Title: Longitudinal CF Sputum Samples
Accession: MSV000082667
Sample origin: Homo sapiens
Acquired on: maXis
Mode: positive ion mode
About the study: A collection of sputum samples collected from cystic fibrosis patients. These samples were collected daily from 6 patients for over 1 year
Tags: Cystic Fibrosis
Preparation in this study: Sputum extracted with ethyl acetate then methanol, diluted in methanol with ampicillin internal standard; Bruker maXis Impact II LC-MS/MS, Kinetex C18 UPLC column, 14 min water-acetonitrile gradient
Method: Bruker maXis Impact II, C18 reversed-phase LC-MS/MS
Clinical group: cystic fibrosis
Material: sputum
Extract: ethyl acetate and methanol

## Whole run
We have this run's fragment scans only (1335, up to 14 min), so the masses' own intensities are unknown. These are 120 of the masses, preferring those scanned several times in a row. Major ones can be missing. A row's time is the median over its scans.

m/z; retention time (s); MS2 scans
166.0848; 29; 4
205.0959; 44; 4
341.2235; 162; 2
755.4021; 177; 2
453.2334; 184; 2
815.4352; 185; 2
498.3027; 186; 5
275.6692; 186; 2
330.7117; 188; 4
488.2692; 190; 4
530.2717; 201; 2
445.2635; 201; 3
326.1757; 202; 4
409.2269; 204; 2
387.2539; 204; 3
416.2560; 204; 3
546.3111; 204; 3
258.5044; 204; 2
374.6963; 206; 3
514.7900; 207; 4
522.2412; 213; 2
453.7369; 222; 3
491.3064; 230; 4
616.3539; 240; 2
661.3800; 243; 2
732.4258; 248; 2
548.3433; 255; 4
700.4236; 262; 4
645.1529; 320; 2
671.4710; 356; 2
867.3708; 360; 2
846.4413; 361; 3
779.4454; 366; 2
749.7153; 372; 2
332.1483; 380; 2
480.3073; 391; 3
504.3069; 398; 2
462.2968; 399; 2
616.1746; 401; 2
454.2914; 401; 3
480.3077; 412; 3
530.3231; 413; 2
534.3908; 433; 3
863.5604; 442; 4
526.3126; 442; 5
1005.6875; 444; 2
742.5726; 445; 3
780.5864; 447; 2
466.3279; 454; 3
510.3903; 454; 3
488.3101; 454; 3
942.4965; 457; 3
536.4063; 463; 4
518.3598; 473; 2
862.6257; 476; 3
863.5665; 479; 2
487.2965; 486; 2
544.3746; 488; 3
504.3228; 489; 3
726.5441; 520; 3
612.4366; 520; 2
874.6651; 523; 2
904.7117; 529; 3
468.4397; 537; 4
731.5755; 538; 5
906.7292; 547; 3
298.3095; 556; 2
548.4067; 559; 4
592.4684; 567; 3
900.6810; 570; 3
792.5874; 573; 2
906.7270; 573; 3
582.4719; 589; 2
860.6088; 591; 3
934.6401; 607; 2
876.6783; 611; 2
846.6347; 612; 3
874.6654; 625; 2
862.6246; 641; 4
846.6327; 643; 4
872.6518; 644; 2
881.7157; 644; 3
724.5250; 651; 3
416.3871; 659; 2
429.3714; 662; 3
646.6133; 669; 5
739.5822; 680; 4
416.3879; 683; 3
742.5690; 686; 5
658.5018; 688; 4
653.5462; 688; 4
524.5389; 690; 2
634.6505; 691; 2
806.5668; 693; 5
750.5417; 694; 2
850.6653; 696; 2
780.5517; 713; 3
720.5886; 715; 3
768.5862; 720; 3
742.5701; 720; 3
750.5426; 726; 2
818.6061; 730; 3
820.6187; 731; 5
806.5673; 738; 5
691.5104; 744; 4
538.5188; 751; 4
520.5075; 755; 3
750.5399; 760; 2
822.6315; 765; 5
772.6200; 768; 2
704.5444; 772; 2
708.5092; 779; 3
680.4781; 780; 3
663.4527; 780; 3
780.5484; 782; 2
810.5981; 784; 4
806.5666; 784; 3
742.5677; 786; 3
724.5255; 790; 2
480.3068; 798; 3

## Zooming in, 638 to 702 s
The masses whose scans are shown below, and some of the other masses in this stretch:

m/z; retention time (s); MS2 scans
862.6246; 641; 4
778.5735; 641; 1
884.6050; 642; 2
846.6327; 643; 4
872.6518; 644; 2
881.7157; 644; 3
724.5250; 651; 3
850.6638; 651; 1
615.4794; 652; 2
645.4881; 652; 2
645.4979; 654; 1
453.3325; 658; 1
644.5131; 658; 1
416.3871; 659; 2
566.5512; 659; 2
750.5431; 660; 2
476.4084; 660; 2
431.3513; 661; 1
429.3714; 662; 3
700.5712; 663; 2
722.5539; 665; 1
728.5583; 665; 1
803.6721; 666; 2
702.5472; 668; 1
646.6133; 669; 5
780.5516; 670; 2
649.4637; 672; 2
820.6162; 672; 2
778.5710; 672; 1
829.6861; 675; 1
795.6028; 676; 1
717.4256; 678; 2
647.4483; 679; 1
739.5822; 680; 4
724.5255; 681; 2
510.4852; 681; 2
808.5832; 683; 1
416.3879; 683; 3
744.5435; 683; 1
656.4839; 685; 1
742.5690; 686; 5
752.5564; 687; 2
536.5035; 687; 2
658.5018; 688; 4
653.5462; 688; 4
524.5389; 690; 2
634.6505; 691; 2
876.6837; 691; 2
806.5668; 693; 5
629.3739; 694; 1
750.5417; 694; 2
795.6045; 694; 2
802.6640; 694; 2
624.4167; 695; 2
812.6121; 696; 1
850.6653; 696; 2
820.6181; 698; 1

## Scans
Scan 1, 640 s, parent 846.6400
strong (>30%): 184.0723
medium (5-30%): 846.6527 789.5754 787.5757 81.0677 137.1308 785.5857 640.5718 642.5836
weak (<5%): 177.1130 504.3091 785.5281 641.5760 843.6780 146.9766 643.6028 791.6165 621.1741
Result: Best ion formula, uncertain: C50H89NO7P+. This scan alone may not settle the call.
Assigned peaks: 137.1308 = C10H17+; 184.0723 = C5H15NO4P+; 640.5718 = C39H79NO3P+; 789.5754 = C47H82O7P+

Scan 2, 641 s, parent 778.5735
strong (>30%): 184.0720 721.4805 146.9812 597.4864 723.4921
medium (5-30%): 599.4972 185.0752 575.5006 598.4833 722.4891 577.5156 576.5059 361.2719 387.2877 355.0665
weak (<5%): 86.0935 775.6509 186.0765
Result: Best ion formula, uncertain: C45H81NO7P+.
Assigned peaks: 184.0720 = C5H15NO4P+; 361.2719 = C23H37O3+; 387.2877 = C25H39O3+; 577.5156 = C37H69O4+; 599.4972 = C39H67O4+

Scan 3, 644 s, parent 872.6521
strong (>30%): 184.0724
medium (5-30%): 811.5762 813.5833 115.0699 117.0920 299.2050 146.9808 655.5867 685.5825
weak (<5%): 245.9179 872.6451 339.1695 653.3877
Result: A weak lead: PC O-44:8, C52H90NO7P, [M+H]+. This scan alone may not settle the call.
Assigned peaks: 184.0724 = C5H15NO4P+; 811.5762 = C49H82NO6P+•; 872.6451 = C52H91NO7P+ precursor

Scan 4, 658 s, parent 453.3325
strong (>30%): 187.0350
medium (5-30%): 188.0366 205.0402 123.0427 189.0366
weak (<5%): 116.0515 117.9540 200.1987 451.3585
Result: Best ion formula, uncertain: C28H46NaO3+.
Candidates for C28H46O3 [M+Na]+, with the chance of each: Cc1c(O)cc2c(c1C=O)OC(C)(CCCC(C)CCCC(C)CCCC(C)C)CC2: 11%; Cc1cc(O)c(C=O)c2c1OC(C)(CCCC(C)CCCC(C)CCCC(C)C)CC2: 10%; CC(=O)c1c(O)ccc2c1OC(C)(CCCC(C)CCCC(C)CCCC(C)C)CC2: 6%; CC(=O)c1cc2c(cc1O)OC(C)(CCCC(C)CCCC(C)CCCC(C)C)CC2: 4%; something else: 69%
Assigned peaks: 123.0427 = C7H7O2+; 187.0350 = C9H8NaO3+

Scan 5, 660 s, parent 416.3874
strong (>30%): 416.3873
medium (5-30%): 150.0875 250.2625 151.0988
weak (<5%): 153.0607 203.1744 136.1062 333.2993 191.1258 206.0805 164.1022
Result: Best ion formula, uncertain: C28H50NO+.

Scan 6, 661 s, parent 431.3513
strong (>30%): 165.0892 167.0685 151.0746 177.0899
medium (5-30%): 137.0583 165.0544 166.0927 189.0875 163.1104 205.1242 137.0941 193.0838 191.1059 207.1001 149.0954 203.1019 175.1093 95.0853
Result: Best ion formula, uncertain: C28H47O3+. This scan alone may not settle the call.
Assigned peaks: 95.0853 = C7H11+; 137.0583 = C8H9O2+; 137.0941 = C9H13O+; 149.0954 = C10H13O+; 151.0746 = C9H11O2+; 163.1104 = C11H15O+; 165.0892 = C10H13O2+; 167.0685 = C9H11O3+; 175.1093 = C12H15O+; 177.0899 = C11H13O2+; 191.1059 = C12H15O2+; 193.0838 = C11H13O3+; 207.1001 = C12H15O3+

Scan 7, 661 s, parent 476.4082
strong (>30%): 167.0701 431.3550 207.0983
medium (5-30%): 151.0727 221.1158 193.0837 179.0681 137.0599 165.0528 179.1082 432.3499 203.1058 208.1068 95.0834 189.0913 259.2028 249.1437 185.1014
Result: Best ion formula, uncertain: C30H54NO3+. This scan alone may not settle the call.

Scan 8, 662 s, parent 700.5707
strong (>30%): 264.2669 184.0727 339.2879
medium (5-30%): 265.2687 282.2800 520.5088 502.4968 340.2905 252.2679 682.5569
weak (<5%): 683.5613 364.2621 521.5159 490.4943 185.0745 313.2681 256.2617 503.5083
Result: Fragments are those of a hexosylceramide. Mass fits HexCer 18:1;O2/16:0, C40H77NO8, as [M+H]+.
Assigned peaks: 252.2679 = C17H34N+; 264.2669 = C18H34N+; 339.2879 = C21H39O3+; 364.2621 = C25H34NO+; 502.4968 = C34H64NO+; 682.5569 = C40H76NO7+

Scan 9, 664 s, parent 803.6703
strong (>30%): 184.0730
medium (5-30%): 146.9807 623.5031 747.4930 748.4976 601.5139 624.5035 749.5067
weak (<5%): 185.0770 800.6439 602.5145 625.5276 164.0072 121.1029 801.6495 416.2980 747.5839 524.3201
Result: A weak lead: PC O-38:1, C46H92NO7P, [M+H]+. What was isolated is the M+1 isotope of that ion.

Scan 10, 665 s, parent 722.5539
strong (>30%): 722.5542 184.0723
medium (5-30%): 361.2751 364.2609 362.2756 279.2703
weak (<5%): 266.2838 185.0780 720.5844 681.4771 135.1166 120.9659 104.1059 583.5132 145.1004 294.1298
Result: Elutes with scan 8, and together they fit one molecule, C40H77NO8, as [M+H]+ there and [M+Na]+ here. From this scan alone: Candidate ion formulas, none certain: C42H76NO8+ 0.56. Top candidate: [M+H]+ of C42H75NO8. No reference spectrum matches.

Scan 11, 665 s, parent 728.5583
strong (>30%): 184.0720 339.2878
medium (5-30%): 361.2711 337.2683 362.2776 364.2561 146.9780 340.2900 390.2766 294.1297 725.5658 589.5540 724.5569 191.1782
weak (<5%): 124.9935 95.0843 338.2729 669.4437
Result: Best ion formula, uncertain: C41H79NO7P+.
Assigned peaks: 184.0720 = C5H15NO4P+; 191.1782 = C14H23+; 337.2683 = C21H37O3+; 339.2878 = C21H39O3+; 361.2711 = C23H37O3+; 362.2776 = C19H41NO3P+; 364.2561 = C18H39NO4P+; 390.2766 = C27H36NO+; 589.5540 = C39H73O3+

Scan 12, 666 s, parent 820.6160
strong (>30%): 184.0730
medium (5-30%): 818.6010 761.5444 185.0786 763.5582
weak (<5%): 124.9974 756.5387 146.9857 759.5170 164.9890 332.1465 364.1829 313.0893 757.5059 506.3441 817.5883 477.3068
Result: A weak lead: PC O-40:6, C48H86NO7P, [M+H]+. This scan alone may not settle the call.
Assigned peaks: 761.5444 = C45H78O7P+; 763.5582 = C45H80O7P+

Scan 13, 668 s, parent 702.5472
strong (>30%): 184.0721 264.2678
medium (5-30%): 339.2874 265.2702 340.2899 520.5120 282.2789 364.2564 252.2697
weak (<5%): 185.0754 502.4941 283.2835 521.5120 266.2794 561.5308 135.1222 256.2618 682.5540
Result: Best ion formula, uncertain: C39H77NO7P+. Likely class: Glycerophospholipids.
Assigned peaks: 184.0721 = C5H15NO4P+; 264.2678 = C18H34N+; 339.2874 = C21H39O3+; 364.2564 = C18H39NO4P+

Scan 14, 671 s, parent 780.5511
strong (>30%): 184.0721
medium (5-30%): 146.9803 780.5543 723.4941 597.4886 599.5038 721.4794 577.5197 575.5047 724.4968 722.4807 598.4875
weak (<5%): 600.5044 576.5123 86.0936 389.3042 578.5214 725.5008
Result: Best ion formula, uncertain: C42H80NNaO8P+.
Assigned peaks: 146.9803 = C2H5NaO4P+; 599.5038 = C34H73NaO4P+

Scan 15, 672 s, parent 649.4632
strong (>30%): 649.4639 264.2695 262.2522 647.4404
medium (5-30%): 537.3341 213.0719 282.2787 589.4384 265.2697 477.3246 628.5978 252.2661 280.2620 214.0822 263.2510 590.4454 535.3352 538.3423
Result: Best ion formula, uncertain: C38H65O8+. This scan alone may not settle the call. Much of the strong signal is not assigned to this ion.

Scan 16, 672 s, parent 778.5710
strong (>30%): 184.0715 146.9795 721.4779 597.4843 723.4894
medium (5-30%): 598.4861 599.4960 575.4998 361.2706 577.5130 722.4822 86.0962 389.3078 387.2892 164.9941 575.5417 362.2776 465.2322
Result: Best ion formula, uncertain: C45H81NO7P+. This scan alone may not settle the call.
Assigned peaks: 86.0962 = C5H12N+; 164.9941 = C4H6O5P+; 184.0715 = C5H15NO4P+; 361.2706 = C23H37O3+; 362.2776 = C19H41NO3P+; 575.4998 = C37H67O4+; 577.5130 = C37H69O4+; 599.4960 = C39H67O4+

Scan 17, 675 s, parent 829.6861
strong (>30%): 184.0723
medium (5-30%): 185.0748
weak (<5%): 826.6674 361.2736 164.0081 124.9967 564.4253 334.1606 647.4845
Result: Probably PC O-40:2, C48H94NO7P, as [M+H]+. What was isolated is the M+1 isotope of that ion.

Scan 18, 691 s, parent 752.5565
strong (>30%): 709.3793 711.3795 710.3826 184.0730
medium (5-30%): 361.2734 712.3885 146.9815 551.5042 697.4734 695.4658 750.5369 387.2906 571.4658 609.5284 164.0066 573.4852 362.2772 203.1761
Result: Ion formula C43H79NO7P+; adduct and structure open. Much of the strong signal is not assigned to this ion.

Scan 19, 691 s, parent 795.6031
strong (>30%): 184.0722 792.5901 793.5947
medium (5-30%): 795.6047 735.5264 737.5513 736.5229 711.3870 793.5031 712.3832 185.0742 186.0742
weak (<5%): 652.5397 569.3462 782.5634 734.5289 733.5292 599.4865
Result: A weak lead: PC O-38:5, C46H84NO7P, [M+H]+. What was isolated is the M+1 isotope of that ion.

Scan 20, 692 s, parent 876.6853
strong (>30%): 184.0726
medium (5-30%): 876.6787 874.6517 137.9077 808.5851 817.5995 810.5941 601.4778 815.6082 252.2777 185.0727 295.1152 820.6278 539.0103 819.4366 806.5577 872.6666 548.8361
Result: [M+H]+ of PC O-44:6, C52H94NO7P. This scan alone may not settle the call.
Assigned peaks: 184.0726 = C5H15NO4P+; 817.5995 = C49H86O7P+; 876.6787 = C52H95NO7P+ precursor

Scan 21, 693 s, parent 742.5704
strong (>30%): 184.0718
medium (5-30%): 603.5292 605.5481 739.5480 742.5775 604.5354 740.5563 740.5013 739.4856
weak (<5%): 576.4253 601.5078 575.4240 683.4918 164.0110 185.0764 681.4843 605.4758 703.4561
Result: Likely formula C42H80NO7P ([M+H]+, ion C42H81NO7P+).
Assigned peaks: 184.0718 = C5H15NO4P+; 603.5292 = C39H71O4+; 605.5481 = C39H73O4+; 683.4918 = C39H72O7P+

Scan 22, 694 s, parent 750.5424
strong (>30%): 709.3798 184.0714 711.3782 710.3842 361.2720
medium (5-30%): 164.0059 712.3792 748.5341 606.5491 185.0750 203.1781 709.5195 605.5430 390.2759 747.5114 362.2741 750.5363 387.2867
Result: Ion formula C43H77NO7P+; adduct and structure open. Much of the strong signal is not assigned to this ion.

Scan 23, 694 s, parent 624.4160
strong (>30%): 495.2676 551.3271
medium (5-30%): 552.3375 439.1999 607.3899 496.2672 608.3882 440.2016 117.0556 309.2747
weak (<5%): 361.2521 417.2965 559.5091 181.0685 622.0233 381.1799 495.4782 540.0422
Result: Best ion formula, uncertain: C38H59NO4P+. Another ion of the same compound would help confirm this.

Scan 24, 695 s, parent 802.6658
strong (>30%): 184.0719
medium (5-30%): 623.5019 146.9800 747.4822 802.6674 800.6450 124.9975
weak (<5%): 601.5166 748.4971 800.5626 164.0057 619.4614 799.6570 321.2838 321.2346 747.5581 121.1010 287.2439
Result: A weak lead: PC O-38:1, C46H92NO7P, [M+H]+. This scan alone may not settle the call.
Assigned peaks: 124.9975 = C2H6O4P+; 184.0719 = C5H15NO4P+; 802.6674 = C46H93NO7P+ precursor

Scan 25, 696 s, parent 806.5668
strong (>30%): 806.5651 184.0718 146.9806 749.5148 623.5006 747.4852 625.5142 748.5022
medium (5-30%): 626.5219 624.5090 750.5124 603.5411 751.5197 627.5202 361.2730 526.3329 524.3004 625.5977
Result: Probably PC 38:6, C46H80NO8P, as [M+H]+. This scan alone may not settle the call.
Assigned peaks: 184.0718 = C5H15NO4P+; 747.4852 = C43H72O8P+; 748.5022 = C43H73O8P+•; 806.5651 = C46H81NO8P+ precursor

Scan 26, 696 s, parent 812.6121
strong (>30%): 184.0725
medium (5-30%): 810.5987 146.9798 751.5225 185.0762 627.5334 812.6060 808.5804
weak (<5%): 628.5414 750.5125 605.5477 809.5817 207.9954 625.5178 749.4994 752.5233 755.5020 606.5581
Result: Likely formula C46H86NO8P ([M+H]+, ion C46H87NO8P+). Likely class: Glycerophospholipids.
Assigned peaks: 184.0725 = C5H15NO4P+; 605.5477 = C39H73O4+

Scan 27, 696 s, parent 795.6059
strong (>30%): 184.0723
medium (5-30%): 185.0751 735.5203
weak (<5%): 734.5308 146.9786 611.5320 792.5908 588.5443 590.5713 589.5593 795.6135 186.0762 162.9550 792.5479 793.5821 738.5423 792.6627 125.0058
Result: Probably PC O-38:5, C46H84NO7P, as [M+H]+. What was isolated is the M+1 isotope of that ion.

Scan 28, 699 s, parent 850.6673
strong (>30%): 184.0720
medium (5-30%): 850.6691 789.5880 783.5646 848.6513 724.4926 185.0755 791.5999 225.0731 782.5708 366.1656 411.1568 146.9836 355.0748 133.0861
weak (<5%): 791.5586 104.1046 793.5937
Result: Likely formula C50H92NO7P ([M+H]+, ion C50H93NO7P+).
Assigned peaks: 146.9836 = C4H4O4P+; 184.0720 = C5H15NO4P+; 850.6691 = C50H93NO7P+ precursor

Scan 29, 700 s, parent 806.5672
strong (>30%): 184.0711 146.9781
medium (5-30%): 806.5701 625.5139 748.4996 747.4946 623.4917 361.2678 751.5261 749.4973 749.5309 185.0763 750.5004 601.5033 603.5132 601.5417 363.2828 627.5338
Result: Likely formula C46H80NO8P ([M+H]+, ion C46H81NO8P+). Likely class: Glycerophospholipids.
Assigned peaks: 184.0711 = C5H15NO4P+; 361.2678 = C23H37O3+; 747.4946 = C43H72O8P+; 748.4996 = C43H73O8P+•; 749.4973 = C42H72NO8P+•; 749.5309 = C43H76NO7P+•; 750.5004 = C42H73NO8P+; 806.5701 = C46H81NO8P+ precursor

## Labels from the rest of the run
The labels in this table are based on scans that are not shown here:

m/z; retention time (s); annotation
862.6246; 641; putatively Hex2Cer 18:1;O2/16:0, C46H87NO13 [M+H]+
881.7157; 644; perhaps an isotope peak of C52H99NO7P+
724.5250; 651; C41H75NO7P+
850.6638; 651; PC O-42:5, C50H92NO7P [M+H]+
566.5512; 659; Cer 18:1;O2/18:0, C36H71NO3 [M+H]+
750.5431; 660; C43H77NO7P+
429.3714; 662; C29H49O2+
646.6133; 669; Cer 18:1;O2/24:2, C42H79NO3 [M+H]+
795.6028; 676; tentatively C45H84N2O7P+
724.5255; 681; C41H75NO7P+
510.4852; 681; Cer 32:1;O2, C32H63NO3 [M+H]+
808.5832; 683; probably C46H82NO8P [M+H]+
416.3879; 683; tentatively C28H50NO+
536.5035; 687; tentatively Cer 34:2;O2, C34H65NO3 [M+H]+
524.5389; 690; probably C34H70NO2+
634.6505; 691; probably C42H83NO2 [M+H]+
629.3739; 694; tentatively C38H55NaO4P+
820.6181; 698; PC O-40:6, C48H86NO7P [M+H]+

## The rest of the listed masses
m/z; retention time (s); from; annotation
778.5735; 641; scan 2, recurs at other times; tentatively C45H81NO7P+ (perhaps background, or a peak's tail)
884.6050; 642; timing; probably [M+Na]+ of the molecule that gives 862.6246 (putatively Hex2Cer 18:1;O2/16:0)
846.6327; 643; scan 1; tentatively C50H89NO7P+
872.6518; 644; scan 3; tentatively PC O-44:8, C52H90NO7P [M+H]+
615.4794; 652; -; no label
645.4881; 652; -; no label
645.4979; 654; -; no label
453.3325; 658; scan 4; tentatively C28H46NaO3+
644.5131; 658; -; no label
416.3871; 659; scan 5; tentatively C28H50NO+
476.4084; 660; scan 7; tentatively C30H54NO3+
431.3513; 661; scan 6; tentatively C28H47O3+
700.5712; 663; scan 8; HexCer 18:1;O2/16:0, C40H77NO8 [M+H]+
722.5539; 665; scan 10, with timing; probably [M+Na]+ of the molecule that gives 700.5712 (HexCer 18:1;O2/16:0)
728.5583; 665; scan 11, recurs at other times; tentatively C41H79NO7P+ (perhaps background, or a peak's tail)
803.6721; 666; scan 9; perhaps an isotope peak of C46H93NO7P+
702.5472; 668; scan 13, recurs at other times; tentatively C39H77NO7P+ (perhaps background, or a peak's tail)
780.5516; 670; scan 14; tentatively C42H80NNaO8P+
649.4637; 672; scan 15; tentatively C38H65O8+ (the spectrum may be mixed)
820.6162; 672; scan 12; tentatively PC O-40:6, C48H86NO7P [M+H]+
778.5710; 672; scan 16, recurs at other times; tentatively C45H81NO7P+ (perhaps background, or a peak's tail)
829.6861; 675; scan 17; perhaps an isotope peak of C48H95NO7P+
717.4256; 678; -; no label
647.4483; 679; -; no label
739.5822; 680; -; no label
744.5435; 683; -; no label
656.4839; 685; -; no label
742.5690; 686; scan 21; probably C42H80NO7P [M+H]+
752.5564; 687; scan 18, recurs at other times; probably C43H79NO7P+ (the spectrum may be mixed) (perhaps background, or a peak's tail)
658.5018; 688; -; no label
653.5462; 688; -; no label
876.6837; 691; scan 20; likely PC O-44:6, C52H94NO7P [M+H]+
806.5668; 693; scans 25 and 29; likely PC 38:6, C46H80NO8P [M+H]+
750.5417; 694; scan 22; probably C43H77NO7P+ (the spectrum may be mixed)
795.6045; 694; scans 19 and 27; perhaps an isotope peak of C46H85NO7P+
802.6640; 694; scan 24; tentatively PC O-38:1, C46H92NO7P [M+H]+
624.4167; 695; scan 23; tentatively C38H59NO4P+
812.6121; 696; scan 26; probably C46H86NO8P [M+H]+
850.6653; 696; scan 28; probably C50H92NO7P [M+H]+

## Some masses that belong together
- At 641 s, 2 masses probably come from one molecule, putatively Hex2Cer 18:1;O2/16:0 (C46H87NO13): 862.6246 [M+H]+ and 884.6050 [M+Na]+.
- At 663 s, 2 masses probably come from one molecule, HexCer 18:1;O2/16:0 (C40H77NO8): 700.5712 [M+H]+ and 722.5539 [M+Na]+.